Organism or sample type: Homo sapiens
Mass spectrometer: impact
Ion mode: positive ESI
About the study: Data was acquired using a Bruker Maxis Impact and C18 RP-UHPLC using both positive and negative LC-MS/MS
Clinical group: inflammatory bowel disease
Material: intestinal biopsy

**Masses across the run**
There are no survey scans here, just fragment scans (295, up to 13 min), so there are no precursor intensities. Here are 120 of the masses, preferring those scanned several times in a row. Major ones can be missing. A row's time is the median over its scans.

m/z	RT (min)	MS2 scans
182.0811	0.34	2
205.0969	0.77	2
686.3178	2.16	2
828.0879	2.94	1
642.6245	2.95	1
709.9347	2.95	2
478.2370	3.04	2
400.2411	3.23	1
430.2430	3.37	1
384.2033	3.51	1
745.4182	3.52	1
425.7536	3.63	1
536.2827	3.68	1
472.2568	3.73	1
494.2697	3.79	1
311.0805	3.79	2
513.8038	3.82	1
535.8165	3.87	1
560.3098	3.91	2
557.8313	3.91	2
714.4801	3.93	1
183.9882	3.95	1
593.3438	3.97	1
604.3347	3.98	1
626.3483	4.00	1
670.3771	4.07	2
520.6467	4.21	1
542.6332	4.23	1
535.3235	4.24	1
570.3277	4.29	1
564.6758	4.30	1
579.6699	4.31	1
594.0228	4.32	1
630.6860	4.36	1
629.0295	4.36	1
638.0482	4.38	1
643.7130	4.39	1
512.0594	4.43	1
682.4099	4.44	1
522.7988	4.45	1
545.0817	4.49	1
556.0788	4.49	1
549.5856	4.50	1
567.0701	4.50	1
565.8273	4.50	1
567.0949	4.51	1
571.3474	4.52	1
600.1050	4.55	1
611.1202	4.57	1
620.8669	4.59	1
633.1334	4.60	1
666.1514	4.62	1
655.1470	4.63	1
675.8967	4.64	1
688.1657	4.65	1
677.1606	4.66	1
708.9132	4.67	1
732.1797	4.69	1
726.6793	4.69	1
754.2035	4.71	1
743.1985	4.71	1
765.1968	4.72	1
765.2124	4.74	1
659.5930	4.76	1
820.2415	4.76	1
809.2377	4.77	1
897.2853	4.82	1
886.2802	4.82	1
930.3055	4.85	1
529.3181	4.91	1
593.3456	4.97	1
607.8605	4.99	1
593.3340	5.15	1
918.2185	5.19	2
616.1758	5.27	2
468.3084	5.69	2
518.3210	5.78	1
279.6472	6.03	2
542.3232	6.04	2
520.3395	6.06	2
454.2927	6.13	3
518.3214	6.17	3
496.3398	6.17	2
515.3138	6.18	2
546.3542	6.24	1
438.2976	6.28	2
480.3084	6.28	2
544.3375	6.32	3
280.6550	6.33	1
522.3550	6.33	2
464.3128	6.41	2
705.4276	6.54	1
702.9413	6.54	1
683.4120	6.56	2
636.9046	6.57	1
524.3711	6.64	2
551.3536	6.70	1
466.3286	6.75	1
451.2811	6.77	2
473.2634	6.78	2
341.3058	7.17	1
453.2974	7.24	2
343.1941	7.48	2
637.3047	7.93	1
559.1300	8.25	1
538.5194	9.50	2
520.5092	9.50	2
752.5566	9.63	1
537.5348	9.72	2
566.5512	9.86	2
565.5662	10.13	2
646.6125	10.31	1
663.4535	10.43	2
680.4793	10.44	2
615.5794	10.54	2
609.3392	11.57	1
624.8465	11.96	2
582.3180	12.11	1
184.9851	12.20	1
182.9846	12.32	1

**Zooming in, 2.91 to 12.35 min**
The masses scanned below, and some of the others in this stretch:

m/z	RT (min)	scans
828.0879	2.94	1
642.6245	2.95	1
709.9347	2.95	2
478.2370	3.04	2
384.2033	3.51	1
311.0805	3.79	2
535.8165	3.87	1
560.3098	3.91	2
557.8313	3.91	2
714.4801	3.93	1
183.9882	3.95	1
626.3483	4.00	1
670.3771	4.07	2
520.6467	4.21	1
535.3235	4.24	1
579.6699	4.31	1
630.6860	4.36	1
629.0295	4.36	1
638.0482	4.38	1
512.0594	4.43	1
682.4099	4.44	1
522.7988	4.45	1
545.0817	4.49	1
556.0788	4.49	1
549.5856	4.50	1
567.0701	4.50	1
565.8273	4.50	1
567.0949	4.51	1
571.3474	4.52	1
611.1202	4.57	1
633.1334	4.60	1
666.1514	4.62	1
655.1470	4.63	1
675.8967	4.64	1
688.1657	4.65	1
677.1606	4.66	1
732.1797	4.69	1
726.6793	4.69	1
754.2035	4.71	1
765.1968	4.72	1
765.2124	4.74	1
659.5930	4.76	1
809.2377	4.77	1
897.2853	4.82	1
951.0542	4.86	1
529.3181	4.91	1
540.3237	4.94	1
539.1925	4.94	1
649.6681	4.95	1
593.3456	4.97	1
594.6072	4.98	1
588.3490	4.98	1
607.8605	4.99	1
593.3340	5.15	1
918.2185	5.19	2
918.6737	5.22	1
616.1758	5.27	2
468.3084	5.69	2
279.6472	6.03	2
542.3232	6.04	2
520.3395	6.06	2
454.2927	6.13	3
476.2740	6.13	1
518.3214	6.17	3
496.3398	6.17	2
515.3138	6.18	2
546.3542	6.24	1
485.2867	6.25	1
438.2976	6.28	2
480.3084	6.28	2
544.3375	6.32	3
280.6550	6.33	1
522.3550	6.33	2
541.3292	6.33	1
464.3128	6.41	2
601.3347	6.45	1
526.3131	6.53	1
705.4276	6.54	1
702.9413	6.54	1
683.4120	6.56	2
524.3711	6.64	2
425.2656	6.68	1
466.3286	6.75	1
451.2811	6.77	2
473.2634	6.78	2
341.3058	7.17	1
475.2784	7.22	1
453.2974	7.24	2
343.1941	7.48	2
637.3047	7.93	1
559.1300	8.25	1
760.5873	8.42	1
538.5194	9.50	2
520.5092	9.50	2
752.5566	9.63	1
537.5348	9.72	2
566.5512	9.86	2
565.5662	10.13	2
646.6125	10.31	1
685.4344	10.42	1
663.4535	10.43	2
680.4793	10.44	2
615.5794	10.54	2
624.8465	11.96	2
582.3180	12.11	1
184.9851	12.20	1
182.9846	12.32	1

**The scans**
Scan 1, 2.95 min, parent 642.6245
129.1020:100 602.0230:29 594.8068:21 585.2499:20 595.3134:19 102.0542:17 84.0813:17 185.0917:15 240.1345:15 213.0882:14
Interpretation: By mass alone: 102.0542 C4H8NO2+, 84.0813 C5H10N+. Often a marker: 84.0813 (lysine or pipecolate immonium); isomers are possible. Formula: undetermined. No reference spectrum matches.

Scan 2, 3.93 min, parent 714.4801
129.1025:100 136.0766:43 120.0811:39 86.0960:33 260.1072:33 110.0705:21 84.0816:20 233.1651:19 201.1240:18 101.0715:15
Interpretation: By mass alone: 129.1025 C6H13N2O+, 120.0811 C8H10N+, 110.0705 C5H8N3+, 101.0715 C4H9N2O+, 86.0960 C5H12N+. Often a marker: 120.0811 (phenylalanine immonium), 110.0705 (histidine immonium), 86.0960 (leucine or isoleucine immonium); isomers are possible. Formula: undetermined. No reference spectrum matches.

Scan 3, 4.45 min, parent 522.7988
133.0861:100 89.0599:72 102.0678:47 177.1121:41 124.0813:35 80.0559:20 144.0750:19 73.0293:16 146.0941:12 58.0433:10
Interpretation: By mass alone: 89.0599 C4H9O2+. Often a marker: 89.0599 (polyethylene glycol unit); isomers are possible. Formula: undetermined. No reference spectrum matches.

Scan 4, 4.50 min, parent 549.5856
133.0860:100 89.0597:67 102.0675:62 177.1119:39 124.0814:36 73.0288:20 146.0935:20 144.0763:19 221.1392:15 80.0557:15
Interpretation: By mass alone: 89.0597 C4H9O2+, 73.0288 C3H5O2+. Often a marker: 89.0597 (polyethylene glycol unit); isomers are possible. Formula: undetermined. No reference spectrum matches.

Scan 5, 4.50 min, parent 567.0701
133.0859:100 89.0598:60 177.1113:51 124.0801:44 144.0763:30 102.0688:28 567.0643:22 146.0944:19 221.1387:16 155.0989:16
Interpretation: By mass alone: 89.0598 C4H9O2+. Often a marker: 89.0598 (polyethylene glycol unit); isomers are possible. Formula: undetermined. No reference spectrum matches.

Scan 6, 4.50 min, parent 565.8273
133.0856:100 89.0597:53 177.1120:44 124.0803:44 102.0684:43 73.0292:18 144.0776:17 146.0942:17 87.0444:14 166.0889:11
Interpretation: By mass alone: 89.0597 C4H9O2+, 87.0444 C4H7O2+, 73.0292 C3H5O2+. Often a marker: 89.0597 (polyethylene glycol unit); isomers are possible. Formula: undetermined. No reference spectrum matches.

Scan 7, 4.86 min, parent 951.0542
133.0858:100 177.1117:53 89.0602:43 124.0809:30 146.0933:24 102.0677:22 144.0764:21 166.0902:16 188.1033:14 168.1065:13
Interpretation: By mass alone: 89.0602 C4H9O2+. Often a marker: 89.0602 (polyethylene glycol unit); isomers are possible. Formula: undetermined. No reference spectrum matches.

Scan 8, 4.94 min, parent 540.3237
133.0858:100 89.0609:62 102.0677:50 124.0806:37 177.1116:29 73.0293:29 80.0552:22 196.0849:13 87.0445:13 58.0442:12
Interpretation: By mass alone: 87.0445 C4H7O2+. Formula: undetermined. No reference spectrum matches.

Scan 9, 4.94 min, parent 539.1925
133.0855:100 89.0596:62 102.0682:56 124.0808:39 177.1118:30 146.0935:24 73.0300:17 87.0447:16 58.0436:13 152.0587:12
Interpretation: By mass alone: 89.0596 C4H9O2+, 87.0447 C4H7O2+. Often a marker: 89.0596 (polyethylene glycol unit); isomers are possible. Formula: undetermined. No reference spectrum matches.

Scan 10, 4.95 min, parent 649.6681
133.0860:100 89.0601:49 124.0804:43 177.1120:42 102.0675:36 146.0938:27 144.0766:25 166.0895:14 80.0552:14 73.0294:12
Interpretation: By mass alone: 89.0601 C4H9O2+. Often a marker: 89.0601 (polyethylene glycol unit); isomers are possible. Formula: undetermined. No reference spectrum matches.

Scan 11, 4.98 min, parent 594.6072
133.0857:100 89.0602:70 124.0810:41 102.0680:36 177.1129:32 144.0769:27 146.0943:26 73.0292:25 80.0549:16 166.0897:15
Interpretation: By mass alone: 89.0602 C4H9O2+, 73.0292 C3H5O2+. Often a marker: 89.0602 (polyethylene glycol unit); isomers are possible. Formula: undetermined. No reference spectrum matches.

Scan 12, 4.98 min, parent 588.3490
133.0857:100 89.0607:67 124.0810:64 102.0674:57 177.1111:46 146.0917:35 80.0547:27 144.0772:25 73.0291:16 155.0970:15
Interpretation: By mass alone: 73.0291 C3H5O2+. Formula: undetermined. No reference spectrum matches.

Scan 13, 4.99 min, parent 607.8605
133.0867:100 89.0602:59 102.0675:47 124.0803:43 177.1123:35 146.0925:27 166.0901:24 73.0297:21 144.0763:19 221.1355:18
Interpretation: By mass alone: 89.0602 C4H9O2+. Often a marker: 89.0602 (polyethylene glycol unit); isomers are possible. Formula: undetermined. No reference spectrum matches.

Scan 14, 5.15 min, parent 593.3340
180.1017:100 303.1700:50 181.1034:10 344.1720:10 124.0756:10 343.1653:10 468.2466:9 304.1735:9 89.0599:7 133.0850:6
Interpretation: Tentatively Urobilinogen, CCC1=C(C)C(Cc2[nH]c(Cc3[nH]c(CC4NC(=O)C(C)=C4CC)c(C)c3CCC(=O)O)c(CCC(=O)O)c2C)NC1=O (C33H44N4O6, [M+H]+).
Structure candidates for C33H44N4O6 [M+H]+, most likely first:
  Urobilinogen, CCC1=C(C)C(Cc2[nH]c(Cc3[nH]c(CC4NC(=O)C(C)=C4CC)c(C)c3CCC(=O)O)c(CCC(=O)O)c2C)NC1=O: 0.64
  CCC1=C(C)C(Cc2[nH]c(Cc3[nH]c(CC4NC(=O)C(CC)=C4C)c(C)c3CCC(=O)O)c(CCC(=O)O)c2C)NC1=O: 0.06
  not listed: 0.30
Peak formulas, by exact mass:
  m/z 180.1017 C10H14NO2+
  m/z 303.1700 C17H23N2O3+
  m/z 343.1653 C19H23N2O4+
  m/z 344.1720 C19H24N2O4+•
  m/z 468.2466 C26H34N3O5+

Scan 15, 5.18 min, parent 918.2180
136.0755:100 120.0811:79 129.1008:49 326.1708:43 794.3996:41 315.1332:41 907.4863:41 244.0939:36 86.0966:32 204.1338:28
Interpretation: By mass alone: 136.0755 C8H10NO+, 120.0811 C8H10N+, 86.0966 C5H12N+. Often a marker: 136.0755 (tyrosine immonium), 120.0811 (phenylalanine immonium), 86.0966 (leucine or isoleucine immonium); isomers are possible. Formula: undetermined. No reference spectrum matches.

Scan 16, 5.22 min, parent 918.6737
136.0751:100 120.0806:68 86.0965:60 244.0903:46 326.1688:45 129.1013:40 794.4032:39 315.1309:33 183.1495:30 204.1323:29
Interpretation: By mass alone: 120.0806 C8H10N+, 86.0965 C5H12N+. Often a marker: 120.0806 (phenylalanine immonium), 86.0965 (leucine or isoleucine immonium); isomers are possible. Formula: undetermined. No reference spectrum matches.

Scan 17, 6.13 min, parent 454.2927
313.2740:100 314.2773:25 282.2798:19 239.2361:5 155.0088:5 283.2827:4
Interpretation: Lipid: LPE 16:0 (C21H44NO7P, [M+H]+).
Peak formulas, by exact mass:
  m/z 239.2361 C16H31O+
  m/z 282.2798 C18H36NO+
  m/z 313.2740 C19H37O3+

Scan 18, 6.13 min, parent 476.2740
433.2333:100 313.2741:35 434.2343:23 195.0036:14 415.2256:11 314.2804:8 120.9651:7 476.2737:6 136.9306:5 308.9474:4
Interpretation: Comes out with scan 17, and the two masses fit one molecule, C21H44NO7P, as [M+H]+ there and [M+Na]+ here. A weak lead: LPE 16:0, C21H44NO7P, [M+Na]+.
Peak formulas, by exact mass:
  m/z 195.0036 C3H9NaO6P+
  m/z 313.2741 C19H37O3+
  m/z 433.2333 C19H39NaO7P+
  m/z 476.2737 C21H44NNaO7P+ (precursor)

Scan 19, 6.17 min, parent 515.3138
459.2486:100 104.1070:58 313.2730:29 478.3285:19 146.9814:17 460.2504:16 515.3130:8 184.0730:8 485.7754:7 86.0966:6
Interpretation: By mass alone: 104.1070 C5H14NO+, 86.0966 C5H12N+. Often a marker: 104.1070 (choline); isomers are possible. Formula: undetermined. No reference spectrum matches.

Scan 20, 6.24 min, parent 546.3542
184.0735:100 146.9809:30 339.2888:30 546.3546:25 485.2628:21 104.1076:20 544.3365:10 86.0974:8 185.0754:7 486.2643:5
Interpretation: Likely the lipid LPC 20:3 (C28H52NO7P, [M+H]+).
Peak formulas, by exact mass:
  m/z 104.1076 C5H14NO+
  m/z 184.0735 C5H15NO4P+
  m/z 339.2888 C21H39O3+
  m/z 546.3546 C28H53NO7P+ (precursor)

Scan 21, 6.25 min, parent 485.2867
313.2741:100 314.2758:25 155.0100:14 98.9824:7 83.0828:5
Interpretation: Likely the lipid LPG 16:0 (C22H45O9P, [M+H]+).
Peak formulas, by exact mass:
  m/z 155.0100 C3H8O5P+
  m/z 313.2741 C19H37O3+

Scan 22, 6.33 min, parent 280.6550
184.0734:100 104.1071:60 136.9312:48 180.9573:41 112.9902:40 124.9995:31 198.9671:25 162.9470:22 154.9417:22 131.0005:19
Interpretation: Likely inorganic or metal-containing ion. A better scan would help confirm this.

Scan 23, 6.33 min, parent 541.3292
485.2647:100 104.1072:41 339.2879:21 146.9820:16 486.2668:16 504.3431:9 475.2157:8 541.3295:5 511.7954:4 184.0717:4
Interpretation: Neutral losses: C4H8 to 485.2647. By mass alone: 104.1072 C5H14NO+. Often a marker: 104.1072 (choline); isomers are possible. Formula: undetermined. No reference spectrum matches.

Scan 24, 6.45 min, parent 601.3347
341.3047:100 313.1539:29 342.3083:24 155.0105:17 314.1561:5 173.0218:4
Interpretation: Likely the lipid LPI 18:0 (C27H53O12P, [M+H]+).
Peak formulas, by exact mass:
  m/z 155.0105 C3H8O5P+
  m/z 341.3047 C21H41O3+

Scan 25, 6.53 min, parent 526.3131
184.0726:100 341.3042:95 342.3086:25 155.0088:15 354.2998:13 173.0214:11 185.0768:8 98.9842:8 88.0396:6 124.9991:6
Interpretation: A weak lead: LPS 18:0, C24H48NO9P, [M+H]+.
Peak formulas, by exact mass:
  m/z 88.0396 C3H6NO2+
  m/z 98.9842 H4O4P+
  m/z 124.9991 C2H6O4P+
  m/z 173.0214 C3H10O6P+
  m/z 184.0726 C5H15NO4P+
  m/z 341.3042 C21H41O3+
  m/z 354.2998 C21H40NO3+

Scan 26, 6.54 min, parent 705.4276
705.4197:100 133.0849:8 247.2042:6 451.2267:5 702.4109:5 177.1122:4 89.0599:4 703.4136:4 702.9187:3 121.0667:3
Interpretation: By mass alone: 89.0599 C4H9O2+. Often a marker: 89.0599 (polyethylene glycol unit); isomers are possible. Formula: undetermined. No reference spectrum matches.

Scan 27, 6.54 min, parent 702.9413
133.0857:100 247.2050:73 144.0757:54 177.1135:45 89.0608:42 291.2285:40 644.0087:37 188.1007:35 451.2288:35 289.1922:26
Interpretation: Formula: undetermined. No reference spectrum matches.

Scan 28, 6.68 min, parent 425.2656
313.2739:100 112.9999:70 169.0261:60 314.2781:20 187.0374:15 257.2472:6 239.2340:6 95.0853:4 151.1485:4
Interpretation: [M+H]+ of C20H41O7P; a weak lead is CCCCCCCCCCCCCCCC(=O)OCC(O)COP(=O)(O)OC or something close to it.
Peak formulas, by exact mass:
  m/z 95.0853 C7H11+
  m/z 112.9999 CH6O4P+
  m/z 151.1485 C11H19+
  m/z 169.0261 C4H10O5P+
  m/z 187.0374 C4H12O6P+
  m/z 257.2472 C16H33O2+
  m/z 313.2739 C19H37O3+

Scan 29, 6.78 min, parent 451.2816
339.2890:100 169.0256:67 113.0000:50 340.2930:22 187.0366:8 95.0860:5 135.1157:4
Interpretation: [M+H]+ of C22H43O7P; a weak lead is CCCCCCCCC=CCCCCCCCC(=O)OCC(O)COP(=O)(O)OC or something close to it. Likely class: Glycerophospholipids.
Peak formulas, by exact mass:
  m/z 95.0860 C7H11+
  m/z 113.0000 CH6O4P+
  m/z 135.1157 C10H15+
  m/z 169.0256 C4H10O5P+
  m/z 187.0366 C4H12O6P+
  m/z 339.2890 C21H39O3+

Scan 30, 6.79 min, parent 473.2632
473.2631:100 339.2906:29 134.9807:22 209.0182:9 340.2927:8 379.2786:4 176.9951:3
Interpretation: Comes out with scan 29, and together they fit one molecule, C22H43O7P, as [M+H]+ there and [M+Na]+ here. [M+Na]+ of C22H43O7P; a weak lead is CCCCCCCCC=CCCCCCCCC(=O)OCC(O)COP(=O)(O)OC or something close to it.
Peak formulas, by exact mass:
  m/z 134.9807 CH5NaO4P+
  m/z 209.0182 C4H11NaO6P+
  m/z 339.2906 C21H39O3+
  m/z 473.2631 C22H43NaO7P+ (precursor)

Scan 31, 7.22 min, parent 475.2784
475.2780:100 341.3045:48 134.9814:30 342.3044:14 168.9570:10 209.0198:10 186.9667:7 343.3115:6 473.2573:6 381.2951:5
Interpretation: [M+Na]+ of C22H45O7P; a weak lead is CCCCCCCCCCCCCCCCCC(=O)OCC(O)COP(=O)(O)OC or something close to it.
Peak formulas, by exact mass:
  m/z 134.9814 CH5NaO4P+
  m/z 341.3045 C21H41O3+
  m/z 381.2951 C21H42NaO4+
  m/z 475.2780 C22H45NaO7P+ (precursor)

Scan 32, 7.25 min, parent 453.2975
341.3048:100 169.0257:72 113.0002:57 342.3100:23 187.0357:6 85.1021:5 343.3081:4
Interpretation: Elutes with scan 31, and together they fit one molecule, C22H45O7P, as [M+Na]+ there and [M+H]+ here. [M+H]+ of C22H45O7P; a weak lead is CCCCCCCCCCCCCCCCCC(=O)OCC(O)COP(=O)(O)OC or something close to it.
Peak formulas, by exact mass:
  m/z 85.1021 C6H13+
  m/z 113.0002 CH6O4P+
  m/z 169.0257 C4H10O5P+
  m/z 187.0357 C4H12O6P+
  m/z 341.3048 C21H41O3+

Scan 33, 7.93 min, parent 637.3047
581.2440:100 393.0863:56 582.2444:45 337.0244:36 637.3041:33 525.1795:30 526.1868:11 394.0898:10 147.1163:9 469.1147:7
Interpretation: Ion formula probably C33H51O8P2+.
Structure candidates for C33H50O8P2 [M+H]+, most likely first:
  CC(C)(C)c1ccc(OP2(=O)OCC3(CO2)COP(=O)(Oc2ccc(C(C)(C)C)cc2C(C)(C)C)OC3)c(C(C)(C)C)c1: 0.47
  not listed: 0.53
Peak formulas, by exact mass:
  m/z 147.1163 C11H15+
  m/z 393.0863 C15H23O8P2+
  m/z 469.1147 C21H27O8P2+
  m/z 525.1795 C25H35O8P2+
  m/z 526.1868 C25H36O8P2+•
  m/z 581.2440 C29H43O8P2+
  m/z 637.3041 C33H51O8P2+ (precursor)

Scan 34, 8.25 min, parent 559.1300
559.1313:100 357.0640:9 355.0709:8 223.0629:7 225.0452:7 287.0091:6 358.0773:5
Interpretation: Likely siloxane background ion.

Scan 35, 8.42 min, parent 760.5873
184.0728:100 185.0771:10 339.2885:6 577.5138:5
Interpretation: C42H83NO8P+; most likely C42H82NO8P as [M+H]+. No structure assigned. A better scan would help confirm this.
Peak formulas, by exact mass:
  m/z 184.0728 C5H15NO4P+
  m/z 339.2885 C21H39O3+

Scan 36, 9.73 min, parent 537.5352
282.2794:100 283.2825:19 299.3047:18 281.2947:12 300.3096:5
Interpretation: [M+H]+ of C34H68N2O2; a weak lead is N-[2-(hexadecanoylamino)ethyl]hexadecanamide, CCCCCCCCCCCCCCCC(=O)NCCNC(=O)CCCCCCCCCCCCCCC or something close to it.
Peak formulas, by exact mass:
  m/z 281.2947 C18H37N2+
  m/z 282.2794 C18H36NO+
  m/z 299.3047 C18H39N2O+

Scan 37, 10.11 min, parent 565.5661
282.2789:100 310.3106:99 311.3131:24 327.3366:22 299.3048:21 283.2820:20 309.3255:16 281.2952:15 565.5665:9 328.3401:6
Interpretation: [M+H]+ of C36H72N2O2; probably N-[2-(hexadecanoylamino)ethyl]octadecanamide, CCCCCCCCCCCCCCCCCC(=O)NCCNC(=O)CCCCCCCCCCCCCCC or a near isomer. Likely class: Fatty Acyls.
Peak formulas, by exact mass:
  m/z 281.2952 C18H37N2+
  m/z 282.2789 C18H36NO+
  m/z 299.3048 C18H39N2O+
  m/z 309.3255 C20H41N2+
  m/z 310.3106 C20H40NO+
  m/z 327.3366 C20H43N2O+
  m/z 565.5665 C36H73N2O2+ (precursor)

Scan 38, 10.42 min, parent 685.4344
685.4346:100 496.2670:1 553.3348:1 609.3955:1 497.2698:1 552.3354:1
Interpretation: Ion formula probably C42H63NaO4P+. Another ion of the same compound would help confirm this.

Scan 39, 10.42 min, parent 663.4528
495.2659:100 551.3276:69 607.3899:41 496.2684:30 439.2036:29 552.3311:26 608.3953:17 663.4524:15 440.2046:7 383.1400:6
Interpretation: [M+H]+ of Tris(2,4-di-tert-butylphenyl)phosphate (C42H63O4P); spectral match. c1(C(C)(C)C)cc(C(C)(C)C)ccc1OP(=O)(Oc1ccc(C(C)(C)C)cc1C(C)(C)C)Oc1ccc(C(C)(C)C)cc1C(C)(C)C Isomers are not excluded.
Peak formulas, by exact mass:
  m/z 383.1400 C22H24O4P+
  m/z 439.2036 C26H32O4P+
  m/z 495.2659 C30H40O4P+
  m/z 551.3276 C34H48O4P+
  m/z 607.3899 C38H56O4P+
  m/z 663.4524 C42H64O4P+ (precursor)

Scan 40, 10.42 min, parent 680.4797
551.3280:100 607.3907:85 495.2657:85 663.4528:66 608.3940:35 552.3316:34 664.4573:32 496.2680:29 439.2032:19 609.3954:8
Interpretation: Appears at about the same time as scan 39, and the two masses fit one molecule, C42H63O4P, as [M+H]+ there and [M+NH4]+ here. Likely Tris(2,4-di-tert-butylphenyl)phosphate, CC(C)(C)c1ccc(OP(=O)(Oc2ccc(C(C)(C)C)cc2C(C)(C)C)Oc2ccc(C(C)(C)C)cc2C(C)(C)C)c(C(C)(C)C)c1 (C42H63O4P, [M+NH4]+).
Structure candidates for C42H63O4P [M+NH4]+, most likely first:
  Tris(2,4-di-tert-butylphenyl)phosphate, CC(C)(C)c1ccc(OP(=O)(Oc2ccc(C(C)(C)C)cc2C(C)(C)C)Oc2ccc(C(C)(C)C)cc2C(C)(C)C)c(C(C)(C)C)c1: 0.80
  not listed: 0.20
Peak formulas, by exact mass:
  m/z 439.2032 C26H32O4P+
  m/z 495.2657 C30H40O4P+
  m/z 551.3280 C34H48O4P+
  m/z 607.3907 C38H56O4P+
  m/z 663.4528 C42H64O4P+

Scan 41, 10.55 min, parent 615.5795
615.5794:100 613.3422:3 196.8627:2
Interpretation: Ion formula C38H76N2NaO2+; adduct and structure open. Another ion of the same compound would help confirm this.

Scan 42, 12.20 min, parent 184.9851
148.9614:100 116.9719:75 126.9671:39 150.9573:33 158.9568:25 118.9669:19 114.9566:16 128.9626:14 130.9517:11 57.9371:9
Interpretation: Likely inorganic or metal-containing ion.

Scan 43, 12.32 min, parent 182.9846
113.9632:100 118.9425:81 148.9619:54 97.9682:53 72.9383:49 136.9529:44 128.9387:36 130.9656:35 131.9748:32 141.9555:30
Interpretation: Likely inorganic or metal-containing ion.

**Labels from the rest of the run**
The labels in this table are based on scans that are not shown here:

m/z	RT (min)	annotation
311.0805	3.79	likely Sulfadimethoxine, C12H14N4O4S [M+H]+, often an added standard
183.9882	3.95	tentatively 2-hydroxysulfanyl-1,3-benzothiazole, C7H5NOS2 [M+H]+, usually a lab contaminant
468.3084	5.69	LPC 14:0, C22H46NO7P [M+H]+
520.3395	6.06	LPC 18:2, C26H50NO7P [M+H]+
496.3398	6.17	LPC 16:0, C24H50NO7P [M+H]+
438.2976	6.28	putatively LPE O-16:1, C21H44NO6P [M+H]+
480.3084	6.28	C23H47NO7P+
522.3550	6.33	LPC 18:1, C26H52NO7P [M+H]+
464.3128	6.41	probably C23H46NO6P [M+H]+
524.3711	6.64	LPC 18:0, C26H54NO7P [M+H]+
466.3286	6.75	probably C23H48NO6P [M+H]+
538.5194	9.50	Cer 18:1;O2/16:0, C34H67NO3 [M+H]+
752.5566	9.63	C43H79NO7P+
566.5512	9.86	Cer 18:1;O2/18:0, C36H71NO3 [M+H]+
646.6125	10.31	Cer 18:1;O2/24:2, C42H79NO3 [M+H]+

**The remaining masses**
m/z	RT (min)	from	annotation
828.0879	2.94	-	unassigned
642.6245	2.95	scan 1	unassigned
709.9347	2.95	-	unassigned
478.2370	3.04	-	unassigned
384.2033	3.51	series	likely an ethoxylated polymer, one of a series with steps of C2H4O
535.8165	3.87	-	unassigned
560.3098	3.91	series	likely an ethoxylated polymer, one of a series with steps of C2H4O
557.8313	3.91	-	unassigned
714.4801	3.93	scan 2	unassigned
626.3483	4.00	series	likely an ethoxylated polymer, one of a series with steps of C2H4O
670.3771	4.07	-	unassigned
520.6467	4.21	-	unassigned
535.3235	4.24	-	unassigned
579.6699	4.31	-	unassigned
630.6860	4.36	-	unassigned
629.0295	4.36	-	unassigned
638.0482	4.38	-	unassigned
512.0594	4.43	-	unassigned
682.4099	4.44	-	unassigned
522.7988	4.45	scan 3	unassigned
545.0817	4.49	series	likely an ethoxylated polymer, one of a series with steps of C2H4O
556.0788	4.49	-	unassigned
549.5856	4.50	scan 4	unassigned
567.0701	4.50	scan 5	unassigned
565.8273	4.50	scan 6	unassigned
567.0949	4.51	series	likely an ethoxylated polymer, one of a series with steps of C2H4O
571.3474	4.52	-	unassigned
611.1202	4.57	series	likely an ethoxylated polymer, one of a series with steps of C2H4O
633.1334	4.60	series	likely an ethoxylated polymer, one of a series with steps of C2H4O
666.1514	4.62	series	likely an ethoxylated polymer, one of a series with steps of C2H4O
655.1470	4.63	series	likely an ethoxylated polymer, one of a series with steps of C2H4O
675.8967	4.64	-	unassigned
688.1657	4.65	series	likely an ethoxylated polymer, one of a series with steps of C2H4O
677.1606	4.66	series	likely an ethoxylated polymer, one of a series with steps of C2H4O
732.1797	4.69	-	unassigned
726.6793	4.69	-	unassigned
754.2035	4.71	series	likely an ethoxylated polymer, one of a series with steps of C2H4O
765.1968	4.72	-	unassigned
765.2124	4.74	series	likely an ethoxylated polymer, one of a series with steps of C2H4O
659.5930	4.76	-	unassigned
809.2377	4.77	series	likely an ethoxylated polymer, one of a series with steps of C2H4O
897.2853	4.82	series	likely an ethoxylated polymer, one of a series with steps of C2H4O
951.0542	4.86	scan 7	unassigned
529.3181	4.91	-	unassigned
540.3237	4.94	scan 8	unassigned
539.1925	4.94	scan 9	unassigned
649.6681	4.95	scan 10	unassigned
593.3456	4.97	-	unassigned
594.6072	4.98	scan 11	unassigned
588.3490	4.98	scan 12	unassigned
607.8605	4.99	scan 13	unassigned
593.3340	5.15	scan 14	tentatively Urobilinogen, C33H44N4O6 [M+H]+
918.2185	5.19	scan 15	unassigned
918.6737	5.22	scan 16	unassigned
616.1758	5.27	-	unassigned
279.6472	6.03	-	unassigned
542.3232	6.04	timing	probably [M+Na]+ of the molecule that gives 520.3395 (LPC 18:2)
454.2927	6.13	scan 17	LPE 16:0, C21H44NO7P [M+H]+
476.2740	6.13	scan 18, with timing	probably [M+Na]+ of the molecule that gives 454.2927 (LPE 16:0)
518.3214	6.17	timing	probably [M+Na]+ of the molecule that gives 496.3398 (LPC 16:0)
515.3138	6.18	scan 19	unassigned
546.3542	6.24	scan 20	likely LPC 20:3, C28H52NO7P [M+H]+
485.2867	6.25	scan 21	likely LPG 16:0, C22H45O9P [M+H]+
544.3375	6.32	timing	probably [M+Na]+ of the molecule that gives 522.3550 (LPC 18:1)
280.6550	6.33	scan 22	probably an inorganic or metal-containing ion
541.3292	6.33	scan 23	unassigned
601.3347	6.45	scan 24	likely LPI 18:0, C27H53O12P [M+H]+
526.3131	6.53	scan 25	tentatively LPS 18:0, C24H48NO9P [M+H]+
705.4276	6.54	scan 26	unassigned
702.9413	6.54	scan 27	unassigned
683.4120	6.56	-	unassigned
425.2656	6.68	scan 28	tentatively CCCCCCCCCCCCCCCC(=O)OCC(O)COP(=O)(O)OC or an isomer, C20H41O7P [M+H]+
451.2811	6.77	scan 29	tentatively CCCCCCCCC=CCCCCCCCC(=O)OCC(O)COP(=O)(O)OC or an isomer, C22H43O7P [M+H]+
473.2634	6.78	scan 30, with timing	probably [M+Na]+ of the molecule that gives 451.2811 (tentatively CCCCCCCCC=CCCCCCCCC(=O)OCC(O)COP(=O)(O)OC or an isomer)
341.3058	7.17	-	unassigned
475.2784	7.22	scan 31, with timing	probably [M+Na]+ of the molecule that gives 453.2974 (tentatively CCCCCCCCCCCCCCCCCC(=O)OCC(O)COP(=O)(O)OC or an isomer)
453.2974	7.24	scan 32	tentatively CCCCCCCCCCCCCCCCCC(=O)OCC(O)COP(=O)(O)OC or an isomer, C22H45O7P [M+H]+
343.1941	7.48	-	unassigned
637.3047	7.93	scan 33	tentatively C33H51O8P2+
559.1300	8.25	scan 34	probably a siloxane background ion
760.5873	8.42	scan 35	probably C42H82NO8P [M+H]+
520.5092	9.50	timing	probably [M+H-H2O]+ of the molecule that gives 538.5194 (Cer 18:1;O2/16:0)
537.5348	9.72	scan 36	tentatively N-[2-(hexadecanoylamino)ethyl]hexadecanamide or an isomer, C34H68N2O2 [M+H]+, usually a lab contaminant
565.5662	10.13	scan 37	likely N-[2-(hexadecanoylamino)ethyl]octadecanamide or an isomer, C36H72N2O2 [M+H]+, usually a lab contaminant
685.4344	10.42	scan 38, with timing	probably [M+Na]+ of the molecule that gives 663.4535 (putatively Tris(2,4-di-tert-butylphenyl)phosphate), usually a lab contaminant
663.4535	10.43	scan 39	putatively Tris(2,4-di-tert-butylphenyl)phosphate, C42H63O4P [M+H]+, usually a lab contaminant
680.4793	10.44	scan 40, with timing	probably [M+NH4]+ of the molecule that gives 663.4535 (putatively Tris(2,4-di-tert-butylphenyl)phosphate), usually a lab contaminant
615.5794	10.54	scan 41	probably C38H76N2NaO2+
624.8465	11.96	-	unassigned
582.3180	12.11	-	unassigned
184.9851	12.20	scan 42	probably an inorganic or metal-containing ion
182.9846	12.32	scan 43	probably an inorganic or metal-containing ion

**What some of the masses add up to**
- At 6.06 min, 2 masses probably come from one molecule, LPC 18:2 (C26H50NO7P): 520.3395 [M+H]+ and 542.3232 [M+Na]+.
- At 6.13 min, 2 masses probably come from one molecule, LPE 16:0 (C21H44NO7P): 454.2927 [M+H]+ and 476.2740 [M+Na]+.
- At 6.17 min, 2 masses probably come from one molecule, LPC 16:0 (C24H50NO7P): 496.3398 [M+H]+ and 518.3214 [M+Na]+.
- At 6.33 min, 2 masses probably come from one molecule, LPC 18:1 (C26H52NO7P): 522.3550 [M+H]+ and 544.3375 [M+Na]+.
- At 6.77 min, 2 masses probably come from one molecule, tentatively CCCCCCCCC=CCCCCCCCC(=O)OCC(O)COP(=O)(O)OC or an isomer (C22H43O7P): 451.2811 [M+H]+ and 473.2634 [M+Na]+.
- At 7.24 min, 2 masses probably come from one molecule, tentatively CCCCCCCCCCCCCCCCCC(=O)OCC(O)COP(=O)(O)OC or an isomer (C22H45O7P): 453.2974 [M+H]+ and 475.2784 [M+Na]+.
- At 9.50 min, 2 masses probably come from one molecule, Cer 18:1;O2/16:0 (C34H67NO3): 538.5194 [M+H]+ and 520.5092 [M+H-H2O]+.
- At 10.43 min, 3 masses probably come from one molecule, putatively Tris(2,4-di-tert-butylphenyl)phosphate (C42H63O4P), usually a lab contaminant: 663.4535 [M+H]+, 685.4344 [M+Na]+ and 680.4793 [M+NH4]+.